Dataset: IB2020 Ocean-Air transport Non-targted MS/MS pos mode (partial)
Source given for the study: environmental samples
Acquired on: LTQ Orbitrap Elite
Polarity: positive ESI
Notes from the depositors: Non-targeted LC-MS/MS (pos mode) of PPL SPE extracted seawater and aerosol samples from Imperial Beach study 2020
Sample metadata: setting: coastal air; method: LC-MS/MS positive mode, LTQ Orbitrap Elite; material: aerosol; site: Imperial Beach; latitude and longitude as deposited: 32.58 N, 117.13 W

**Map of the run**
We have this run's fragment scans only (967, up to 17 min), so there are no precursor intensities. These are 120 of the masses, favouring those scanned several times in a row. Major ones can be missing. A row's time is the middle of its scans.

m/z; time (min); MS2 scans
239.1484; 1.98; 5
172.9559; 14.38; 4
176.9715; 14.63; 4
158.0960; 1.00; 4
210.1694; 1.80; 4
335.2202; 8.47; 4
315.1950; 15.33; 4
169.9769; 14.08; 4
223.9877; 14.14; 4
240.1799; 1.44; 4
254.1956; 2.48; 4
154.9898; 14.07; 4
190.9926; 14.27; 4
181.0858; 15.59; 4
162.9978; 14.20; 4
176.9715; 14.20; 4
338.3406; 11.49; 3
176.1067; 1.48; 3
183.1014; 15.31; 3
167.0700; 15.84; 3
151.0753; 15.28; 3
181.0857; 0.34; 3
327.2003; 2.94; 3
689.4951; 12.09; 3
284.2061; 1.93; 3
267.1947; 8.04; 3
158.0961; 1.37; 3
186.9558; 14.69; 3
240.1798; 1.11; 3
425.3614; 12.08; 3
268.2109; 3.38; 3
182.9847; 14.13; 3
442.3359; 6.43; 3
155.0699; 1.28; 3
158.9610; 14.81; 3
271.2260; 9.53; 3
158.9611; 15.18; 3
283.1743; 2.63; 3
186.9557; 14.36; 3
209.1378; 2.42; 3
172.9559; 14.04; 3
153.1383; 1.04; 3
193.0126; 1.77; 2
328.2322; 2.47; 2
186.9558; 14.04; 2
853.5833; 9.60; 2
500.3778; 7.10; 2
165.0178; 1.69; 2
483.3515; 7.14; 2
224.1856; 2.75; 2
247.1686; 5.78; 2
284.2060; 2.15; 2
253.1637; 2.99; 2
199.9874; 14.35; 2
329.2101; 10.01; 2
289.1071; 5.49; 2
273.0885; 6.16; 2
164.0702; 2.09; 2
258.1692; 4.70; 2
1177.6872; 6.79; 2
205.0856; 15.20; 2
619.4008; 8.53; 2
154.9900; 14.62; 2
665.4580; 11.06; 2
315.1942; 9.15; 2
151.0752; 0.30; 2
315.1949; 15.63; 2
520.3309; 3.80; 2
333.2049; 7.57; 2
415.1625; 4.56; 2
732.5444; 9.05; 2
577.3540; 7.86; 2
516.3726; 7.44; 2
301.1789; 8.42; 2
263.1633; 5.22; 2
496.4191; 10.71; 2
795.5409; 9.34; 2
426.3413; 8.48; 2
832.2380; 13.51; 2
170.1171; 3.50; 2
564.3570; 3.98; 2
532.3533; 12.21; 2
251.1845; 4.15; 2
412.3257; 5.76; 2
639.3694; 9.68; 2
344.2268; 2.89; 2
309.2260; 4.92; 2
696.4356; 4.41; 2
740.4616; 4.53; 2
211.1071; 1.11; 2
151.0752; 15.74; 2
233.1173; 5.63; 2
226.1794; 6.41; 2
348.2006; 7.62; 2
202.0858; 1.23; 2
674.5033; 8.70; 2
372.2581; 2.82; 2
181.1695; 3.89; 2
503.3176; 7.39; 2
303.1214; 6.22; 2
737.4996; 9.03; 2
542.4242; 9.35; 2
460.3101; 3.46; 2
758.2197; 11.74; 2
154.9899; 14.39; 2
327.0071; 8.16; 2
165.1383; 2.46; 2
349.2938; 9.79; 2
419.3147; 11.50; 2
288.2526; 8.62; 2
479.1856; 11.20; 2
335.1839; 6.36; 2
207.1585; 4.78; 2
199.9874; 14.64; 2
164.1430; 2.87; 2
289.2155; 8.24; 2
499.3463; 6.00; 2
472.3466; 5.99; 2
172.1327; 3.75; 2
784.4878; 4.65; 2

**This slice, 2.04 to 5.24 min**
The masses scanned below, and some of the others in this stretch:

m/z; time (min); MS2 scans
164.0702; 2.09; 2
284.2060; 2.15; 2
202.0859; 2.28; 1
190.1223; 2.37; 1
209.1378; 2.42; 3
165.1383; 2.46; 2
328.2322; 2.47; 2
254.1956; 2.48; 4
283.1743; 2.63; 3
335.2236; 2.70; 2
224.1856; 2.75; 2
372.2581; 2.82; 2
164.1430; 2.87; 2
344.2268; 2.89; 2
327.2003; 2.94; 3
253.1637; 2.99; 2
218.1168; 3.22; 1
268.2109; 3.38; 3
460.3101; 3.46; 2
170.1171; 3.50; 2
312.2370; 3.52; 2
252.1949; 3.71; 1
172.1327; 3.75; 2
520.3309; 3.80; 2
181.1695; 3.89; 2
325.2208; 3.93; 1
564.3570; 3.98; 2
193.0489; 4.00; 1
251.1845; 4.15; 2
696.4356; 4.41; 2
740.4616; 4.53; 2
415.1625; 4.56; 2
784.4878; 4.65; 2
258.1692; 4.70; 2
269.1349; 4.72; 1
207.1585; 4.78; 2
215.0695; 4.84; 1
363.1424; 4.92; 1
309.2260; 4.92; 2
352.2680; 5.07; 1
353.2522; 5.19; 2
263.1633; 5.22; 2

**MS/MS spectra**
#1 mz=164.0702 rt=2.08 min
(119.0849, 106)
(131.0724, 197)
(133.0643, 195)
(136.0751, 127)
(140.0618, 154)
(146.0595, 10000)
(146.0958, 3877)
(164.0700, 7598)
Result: The ion is C9H10NO2+. Confidence 0.99.
Ranked candidates for C9H9NO2 [M+H]+:
- 3-hydroxy-3-methyloxindole, CC1(O)C(=O)Nc2ccccc21, p=0.22
- something else, p=0.78
Peaks:
- 146.0595 = C9H8NO+
- 164.0700 = C9H10NO2+ (precursor)

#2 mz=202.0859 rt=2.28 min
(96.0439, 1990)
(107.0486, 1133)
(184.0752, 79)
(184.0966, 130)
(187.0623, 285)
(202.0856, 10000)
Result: Best ion formula, uncertain: C12H12NO2+. Confidence 0.83.
Ranked candidates for C12H11NO2 [M+H]+:
- 1-[(4-hydroxyphenyl)methyl]pyrrole-2-carbaldehyde, O=Cc1cccn1Cc1ccc(O)cc1, p=0.06
- 4-(pyridin-3-yloxymethyl)phenol, Oc1ccc(COc2cccnc2)cc1, p=0.06
- 1-[(4-hydroxyphenyl)methyl]pyridin-4-one, O=c1ccn(Cc2ccc(O)cc2)cc1, p=0.03
- something else, p=0.85
Peaks:
- 96.0439 = C5H6NO+
- 107.0486 = C7H7O+
- 187.0623 = C11H9NO2+•
- 202.0856 = C12H12NO2+ (precursor)

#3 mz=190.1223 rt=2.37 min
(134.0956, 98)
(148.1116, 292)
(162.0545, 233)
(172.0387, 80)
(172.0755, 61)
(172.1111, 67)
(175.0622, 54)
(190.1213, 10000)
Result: The ion is C12H16NO+. Confidence 0.92.
Peaks:
- 134.0956 = C9H12N+
- 148.1116 = C10H14N+
- 172.1111 = C12H14N+
- 190.1213 = C12H16NO+ (precursor)

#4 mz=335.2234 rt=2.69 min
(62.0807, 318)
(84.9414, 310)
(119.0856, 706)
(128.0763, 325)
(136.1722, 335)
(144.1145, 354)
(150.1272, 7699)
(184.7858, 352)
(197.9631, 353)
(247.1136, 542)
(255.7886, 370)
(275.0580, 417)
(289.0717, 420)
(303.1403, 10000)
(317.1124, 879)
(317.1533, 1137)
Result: Low-mass fragments fit 150.1272 C10H16N+, 119.0856 C9H11+.

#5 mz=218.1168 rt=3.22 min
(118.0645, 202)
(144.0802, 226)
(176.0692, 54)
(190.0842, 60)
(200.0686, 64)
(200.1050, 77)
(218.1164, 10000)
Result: C13H16NO2+; most likely C13H15NO2 as [M+H]+. No structure assigned. Confidence 0.74.
Peaks:
- 118.0645 = C8H8N+
- 144.0802 = C10H10N+
- 176.0692 = C10H10NO2+
- 218.1164 = C13H16NO2+ (precursor)

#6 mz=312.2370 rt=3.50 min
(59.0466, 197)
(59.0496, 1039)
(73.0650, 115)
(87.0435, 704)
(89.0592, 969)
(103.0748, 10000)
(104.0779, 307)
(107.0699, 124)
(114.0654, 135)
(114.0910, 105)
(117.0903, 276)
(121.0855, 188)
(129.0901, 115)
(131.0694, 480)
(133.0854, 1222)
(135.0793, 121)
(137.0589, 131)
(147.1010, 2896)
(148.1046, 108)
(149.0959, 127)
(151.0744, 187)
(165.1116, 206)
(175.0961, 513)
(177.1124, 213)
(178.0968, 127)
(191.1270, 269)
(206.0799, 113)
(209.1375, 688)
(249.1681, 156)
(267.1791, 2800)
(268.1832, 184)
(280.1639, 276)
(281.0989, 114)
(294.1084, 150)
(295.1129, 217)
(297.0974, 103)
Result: C14H34NO6+; most likely C14H30O6 as [M+NH4]+. No structure assigned. Confidence 0.91. Class: Organooxygen compounds.
Peaks:
- 59.0496 = C3H7O+
- 87.0435 = C4H7O2+
- 89.0592 = C4H9O2+
- 103.0748 = C5H11O2+
- 131.0694 = C6H11O3+
- 133.0854 = C6H13O3+
- 147.1010 = C7H15O3+
- 209.1375 = C9H21O5+
- 267.1791 = C12H27O6+

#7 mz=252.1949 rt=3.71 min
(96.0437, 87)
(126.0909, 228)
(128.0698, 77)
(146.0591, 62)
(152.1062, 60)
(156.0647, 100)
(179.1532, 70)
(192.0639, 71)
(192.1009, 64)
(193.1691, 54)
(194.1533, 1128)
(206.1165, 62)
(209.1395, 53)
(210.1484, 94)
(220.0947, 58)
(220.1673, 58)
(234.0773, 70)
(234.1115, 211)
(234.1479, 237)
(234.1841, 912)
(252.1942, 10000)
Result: The ion is C15H26NO2+. Confidence 1.00.
Peaks:
- 96.0437 = C5H6NO+
- 126.0909 = C7H12NO+
- 128.0698 = C6H10NO2+
- 152.1062 = C9H14NO+
- 194.1533 = C12H20NO+
- 210.1484 = C12H20NO2+
- 234.1841 = C15H24NO+
- 252.1942 = C15H26NO2+ (precursor)

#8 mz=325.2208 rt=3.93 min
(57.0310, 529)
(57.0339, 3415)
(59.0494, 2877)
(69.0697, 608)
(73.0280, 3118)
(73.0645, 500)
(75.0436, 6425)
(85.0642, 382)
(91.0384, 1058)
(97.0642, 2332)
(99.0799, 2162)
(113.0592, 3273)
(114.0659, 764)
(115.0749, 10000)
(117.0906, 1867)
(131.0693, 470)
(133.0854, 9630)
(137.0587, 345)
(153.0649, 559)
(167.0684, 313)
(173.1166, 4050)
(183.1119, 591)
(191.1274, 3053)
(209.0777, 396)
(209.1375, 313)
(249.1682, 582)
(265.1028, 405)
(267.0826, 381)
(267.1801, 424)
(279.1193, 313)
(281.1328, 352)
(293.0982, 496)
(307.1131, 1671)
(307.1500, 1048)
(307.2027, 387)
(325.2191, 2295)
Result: C15H33O7+; most likely C15H32O7 as [M+H]+. No structure assigned. Confidence 0.96.
Ranked candidates for C15H32O7 [M+H]+:
- CC(O)COCC(COCC(C)OCC(C)O)OCC(C)O, p=0.12
- CC(O)COC(C)COCC(O)COC(C)COC(C)CO, p=0.05
- something else, p=0.83
Peaks:
- 57.0339 = C3H5O+
- 59.0494 = C3H7O+
- 69.0697 = C5H9+
- 73.0280 = C3H5O2+
- 73.0645 = C4H9O+
- 75.0436 = C3H7O2+
- 91.0384 = C3H7O3+
- 97.0642 = C6H9O+
- 99.0799 = C6H11O+
- 113.0592 = C6H9O2+
- 115.0749 = C6H11O2+
- 117.0906 = C6H13O2+
- 131.0693 = C6H11O3+
- 133.0854 = C6H13O3+
- 173.1166 = C9H17O3+
- 191.1274 = C9H19O4+
- 249.1682 = C12H25O5+
- 267.1801 = C12H27O6+
- 325.2191 = C15H33O7+ (precursor)

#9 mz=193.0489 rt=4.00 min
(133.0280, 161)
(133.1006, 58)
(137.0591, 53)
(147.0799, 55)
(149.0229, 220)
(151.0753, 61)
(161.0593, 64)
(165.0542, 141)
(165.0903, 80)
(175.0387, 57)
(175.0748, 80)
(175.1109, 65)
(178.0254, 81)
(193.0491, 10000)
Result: The ion is C10H9O4+. Confidence 0.93.
Peaks:
- 133.0280 = C8H5O2+
- 137.0591 = C8H9O2+
- 149.0229 = C8H5O3+
- 165.0542 = C9H9O3+
- 175.0387 = C10H7O3+
- 178.0254 = C9H6O4+•
- 193.0491 = C10H9O4+ (precursor)

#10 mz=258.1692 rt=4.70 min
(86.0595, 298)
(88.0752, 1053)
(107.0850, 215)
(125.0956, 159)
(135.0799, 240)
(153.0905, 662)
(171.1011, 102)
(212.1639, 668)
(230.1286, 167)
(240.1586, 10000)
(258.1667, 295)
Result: C13H24NO4+; most likely C13H23NO4 as [M+H]+. No structure assigned. Confidence 0.95.
Ranked candidates for C13H23NO4 [M+H]+:
- O=C(O)CCCCCCCC(=O)N1CCOCC1 (in silico), p=0.20
- something else, p=0.80
Peaks:
- 88.0752 = C4H10NO+
- 153.0905 = C9H13O2+
- 212.1639 = C12H22NO2+
- 240.1586 = C13H22NO3+
- 258.1667 = C13H24NO4+ (precursor)

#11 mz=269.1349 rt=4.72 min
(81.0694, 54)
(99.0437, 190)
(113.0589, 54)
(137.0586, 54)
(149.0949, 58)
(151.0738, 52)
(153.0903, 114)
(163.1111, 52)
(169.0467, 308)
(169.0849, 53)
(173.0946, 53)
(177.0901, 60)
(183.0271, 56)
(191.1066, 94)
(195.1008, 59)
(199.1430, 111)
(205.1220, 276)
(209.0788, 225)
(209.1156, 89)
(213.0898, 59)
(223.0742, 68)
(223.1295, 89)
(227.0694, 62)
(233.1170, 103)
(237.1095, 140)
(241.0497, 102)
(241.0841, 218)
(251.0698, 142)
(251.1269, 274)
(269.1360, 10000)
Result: C12H22NaO5+; most likely C12H22O5 as [M+Na]+. No structure assigned.

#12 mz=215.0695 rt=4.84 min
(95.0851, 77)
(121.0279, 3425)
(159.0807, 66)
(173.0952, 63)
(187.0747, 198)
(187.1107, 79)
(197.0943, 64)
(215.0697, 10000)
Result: The ion is C13H11O3+. Confidence 1.00.
Peaks:
- 121.0279 = C7H5O2+
- 187.0747 = C12H11O2+
- 215.0697 = C13H11O3+ (precursor)

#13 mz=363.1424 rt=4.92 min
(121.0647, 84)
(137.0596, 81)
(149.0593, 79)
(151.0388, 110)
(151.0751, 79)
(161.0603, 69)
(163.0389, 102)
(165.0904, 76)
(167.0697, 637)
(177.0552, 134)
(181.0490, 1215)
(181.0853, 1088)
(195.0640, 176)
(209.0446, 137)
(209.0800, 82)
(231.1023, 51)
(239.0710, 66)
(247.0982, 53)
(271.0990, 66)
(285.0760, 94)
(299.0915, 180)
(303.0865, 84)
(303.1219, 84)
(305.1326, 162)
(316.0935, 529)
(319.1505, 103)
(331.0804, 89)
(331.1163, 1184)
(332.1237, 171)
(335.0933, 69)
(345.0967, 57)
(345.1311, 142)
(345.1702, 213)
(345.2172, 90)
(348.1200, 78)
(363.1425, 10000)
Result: C19H23O7+; most likely C19H22O7 as [M+H]+. No structure assigned. Confidence 0.80.
Peaks:
- 121.0647 = C8H9O+
- 137.0596 = C8H9O2+
- 149.0593 = C9H9O2+
- 151.0388 = C8H7O3+
- 151.0751 = C9H11O2+
- 163.0389 = C9H7O3+
- 165.0904 = C10H13O2+
- 167.0697 = C9H11O3+
- 181.0490 = C9H9O4+
- 181.0853 = C10H13O3+
- 195.0640 = C10H11O4+
- 209.0446 = C10H9O5+
- 209.0800 = C11H13O4+
- 303.1219 = C17H19O5+
- 316.0935 = C17H16O6+•
- 331.1163 = C18H19O6+
- 332.1237 = C18H20O6+•
- 345.1311 = C19H21O6+
- 363.1425 = C19H23O7+ (precursor)

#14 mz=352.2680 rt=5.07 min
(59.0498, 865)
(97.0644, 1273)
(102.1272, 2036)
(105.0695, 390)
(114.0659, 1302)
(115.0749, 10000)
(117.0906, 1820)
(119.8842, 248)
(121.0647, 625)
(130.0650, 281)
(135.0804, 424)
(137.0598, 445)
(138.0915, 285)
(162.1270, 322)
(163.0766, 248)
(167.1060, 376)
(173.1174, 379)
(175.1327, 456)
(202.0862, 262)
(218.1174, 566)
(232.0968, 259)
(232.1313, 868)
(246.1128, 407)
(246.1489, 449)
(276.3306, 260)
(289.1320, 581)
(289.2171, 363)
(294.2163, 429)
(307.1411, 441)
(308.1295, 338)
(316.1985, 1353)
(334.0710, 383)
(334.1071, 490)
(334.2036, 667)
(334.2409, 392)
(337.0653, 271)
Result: The ion is C17H38NO6+. Confidence 0.95.
Peaks:
- 59.0498 = C3H7O+
- 97.0644 = C6H9O+
- 115.0749 = C6H11O2+
- 117.0906 = C6H13O2+
- 121.0647 = C8H9O+
- 135.0804 = C9H11O+
- 137.0598 = C8H9O2+
- 175.1327 = C9H19O3+

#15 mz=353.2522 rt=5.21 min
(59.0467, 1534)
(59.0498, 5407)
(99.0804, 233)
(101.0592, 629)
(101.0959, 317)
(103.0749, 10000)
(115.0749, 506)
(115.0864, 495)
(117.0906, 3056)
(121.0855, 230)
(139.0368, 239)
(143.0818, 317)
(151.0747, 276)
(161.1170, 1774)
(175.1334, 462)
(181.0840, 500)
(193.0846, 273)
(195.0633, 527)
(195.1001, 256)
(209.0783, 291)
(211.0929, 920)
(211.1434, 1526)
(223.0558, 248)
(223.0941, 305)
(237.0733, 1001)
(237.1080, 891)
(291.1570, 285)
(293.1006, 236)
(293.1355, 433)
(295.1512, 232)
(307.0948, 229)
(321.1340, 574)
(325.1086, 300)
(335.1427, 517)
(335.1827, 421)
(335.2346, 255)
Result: C17H37O7+; most likely C17H36O7 as [M+H]+. No structure assigned. Confidence 0.98. Class: Organooxygen compounds.
Ranked candidates for C17H36O7 [M+H]+:
- CC(O)COC(C)COC(C)COC(C)COC(C)COC(C)O, p=0.09
- CC(O)COC(C)COC(C)COC(C)COC(C)COCCO (in silico), p=0.03
- something else, p=0.88
Peaks:
- 59.0498 = C3H7O+
- 101.0592 = C5H9O2+
- 103.0749 = C5H11O2+
- 115.0749 = C6H11O2+
- 117.0906 = C6H13O2+
- 161.1170 = C8H17O3+

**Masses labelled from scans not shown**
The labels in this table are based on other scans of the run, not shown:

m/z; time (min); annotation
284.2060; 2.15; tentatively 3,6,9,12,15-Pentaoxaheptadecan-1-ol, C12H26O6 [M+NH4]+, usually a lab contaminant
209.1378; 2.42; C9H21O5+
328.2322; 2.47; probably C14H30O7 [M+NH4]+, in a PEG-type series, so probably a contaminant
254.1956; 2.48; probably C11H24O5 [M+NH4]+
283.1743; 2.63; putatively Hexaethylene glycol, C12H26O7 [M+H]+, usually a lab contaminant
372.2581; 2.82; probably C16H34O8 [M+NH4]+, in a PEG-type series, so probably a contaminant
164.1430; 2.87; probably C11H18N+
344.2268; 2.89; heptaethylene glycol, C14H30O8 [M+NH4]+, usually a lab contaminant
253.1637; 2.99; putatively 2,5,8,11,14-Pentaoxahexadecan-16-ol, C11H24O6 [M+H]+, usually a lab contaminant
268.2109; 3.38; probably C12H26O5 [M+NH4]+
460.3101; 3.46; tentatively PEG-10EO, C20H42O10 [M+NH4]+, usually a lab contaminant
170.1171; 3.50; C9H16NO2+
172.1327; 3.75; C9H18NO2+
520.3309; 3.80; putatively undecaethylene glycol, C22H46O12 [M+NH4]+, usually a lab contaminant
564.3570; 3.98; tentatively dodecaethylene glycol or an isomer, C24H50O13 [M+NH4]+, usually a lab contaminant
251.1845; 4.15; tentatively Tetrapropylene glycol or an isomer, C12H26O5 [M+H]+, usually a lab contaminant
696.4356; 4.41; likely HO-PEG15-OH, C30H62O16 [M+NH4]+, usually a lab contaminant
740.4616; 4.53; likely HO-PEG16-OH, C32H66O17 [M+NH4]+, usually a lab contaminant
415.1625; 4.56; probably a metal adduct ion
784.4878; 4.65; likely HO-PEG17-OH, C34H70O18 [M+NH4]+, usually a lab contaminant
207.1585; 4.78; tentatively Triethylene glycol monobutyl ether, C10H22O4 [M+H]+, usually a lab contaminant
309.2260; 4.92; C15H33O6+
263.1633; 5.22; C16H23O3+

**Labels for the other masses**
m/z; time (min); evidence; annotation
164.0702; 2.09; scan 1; C9H10NO2+
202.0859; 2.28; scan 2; tentatively C12H12NO2+
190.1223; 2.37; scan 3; C12H16NO+
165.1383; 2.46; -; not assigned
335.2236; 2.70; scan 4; not assigned
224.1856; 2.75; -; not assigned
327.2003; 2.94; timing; probably [M+H]+ of the molecule that gives 344.2268 (heptaethylene glycol), usually a lab contaminant
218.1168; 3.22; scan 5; probably C13H15NO2 [M+H]+
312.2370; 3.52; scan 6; probably C14H30O6 [M+NH4]+
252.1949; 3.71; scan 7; C15H26NO2+
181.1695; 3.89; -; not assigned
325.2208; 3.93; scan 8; probably C15H32O7 [M+H]+
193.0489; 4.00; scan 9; C10H9O4+
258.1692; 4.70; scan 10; probably C13H23NO4 [M+H]+
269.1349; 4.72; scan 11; probably C12H22O5 [M+Na]+
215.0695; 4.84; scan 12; C13H11O3+
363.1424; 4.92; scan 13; probably C19H22O7 [M+H]+
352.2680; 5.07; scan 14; C17H38NO6+
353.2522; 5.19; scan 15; probably C17H36O7 [M+H]+

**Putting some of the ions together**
- At 2.89 min, 2 masses probably come from one molecule, heptaethylene glycol (C14H30O8), usually a lab contaminant: 344.2268 [M+NH4]+ and 327.2003 [M+H]+.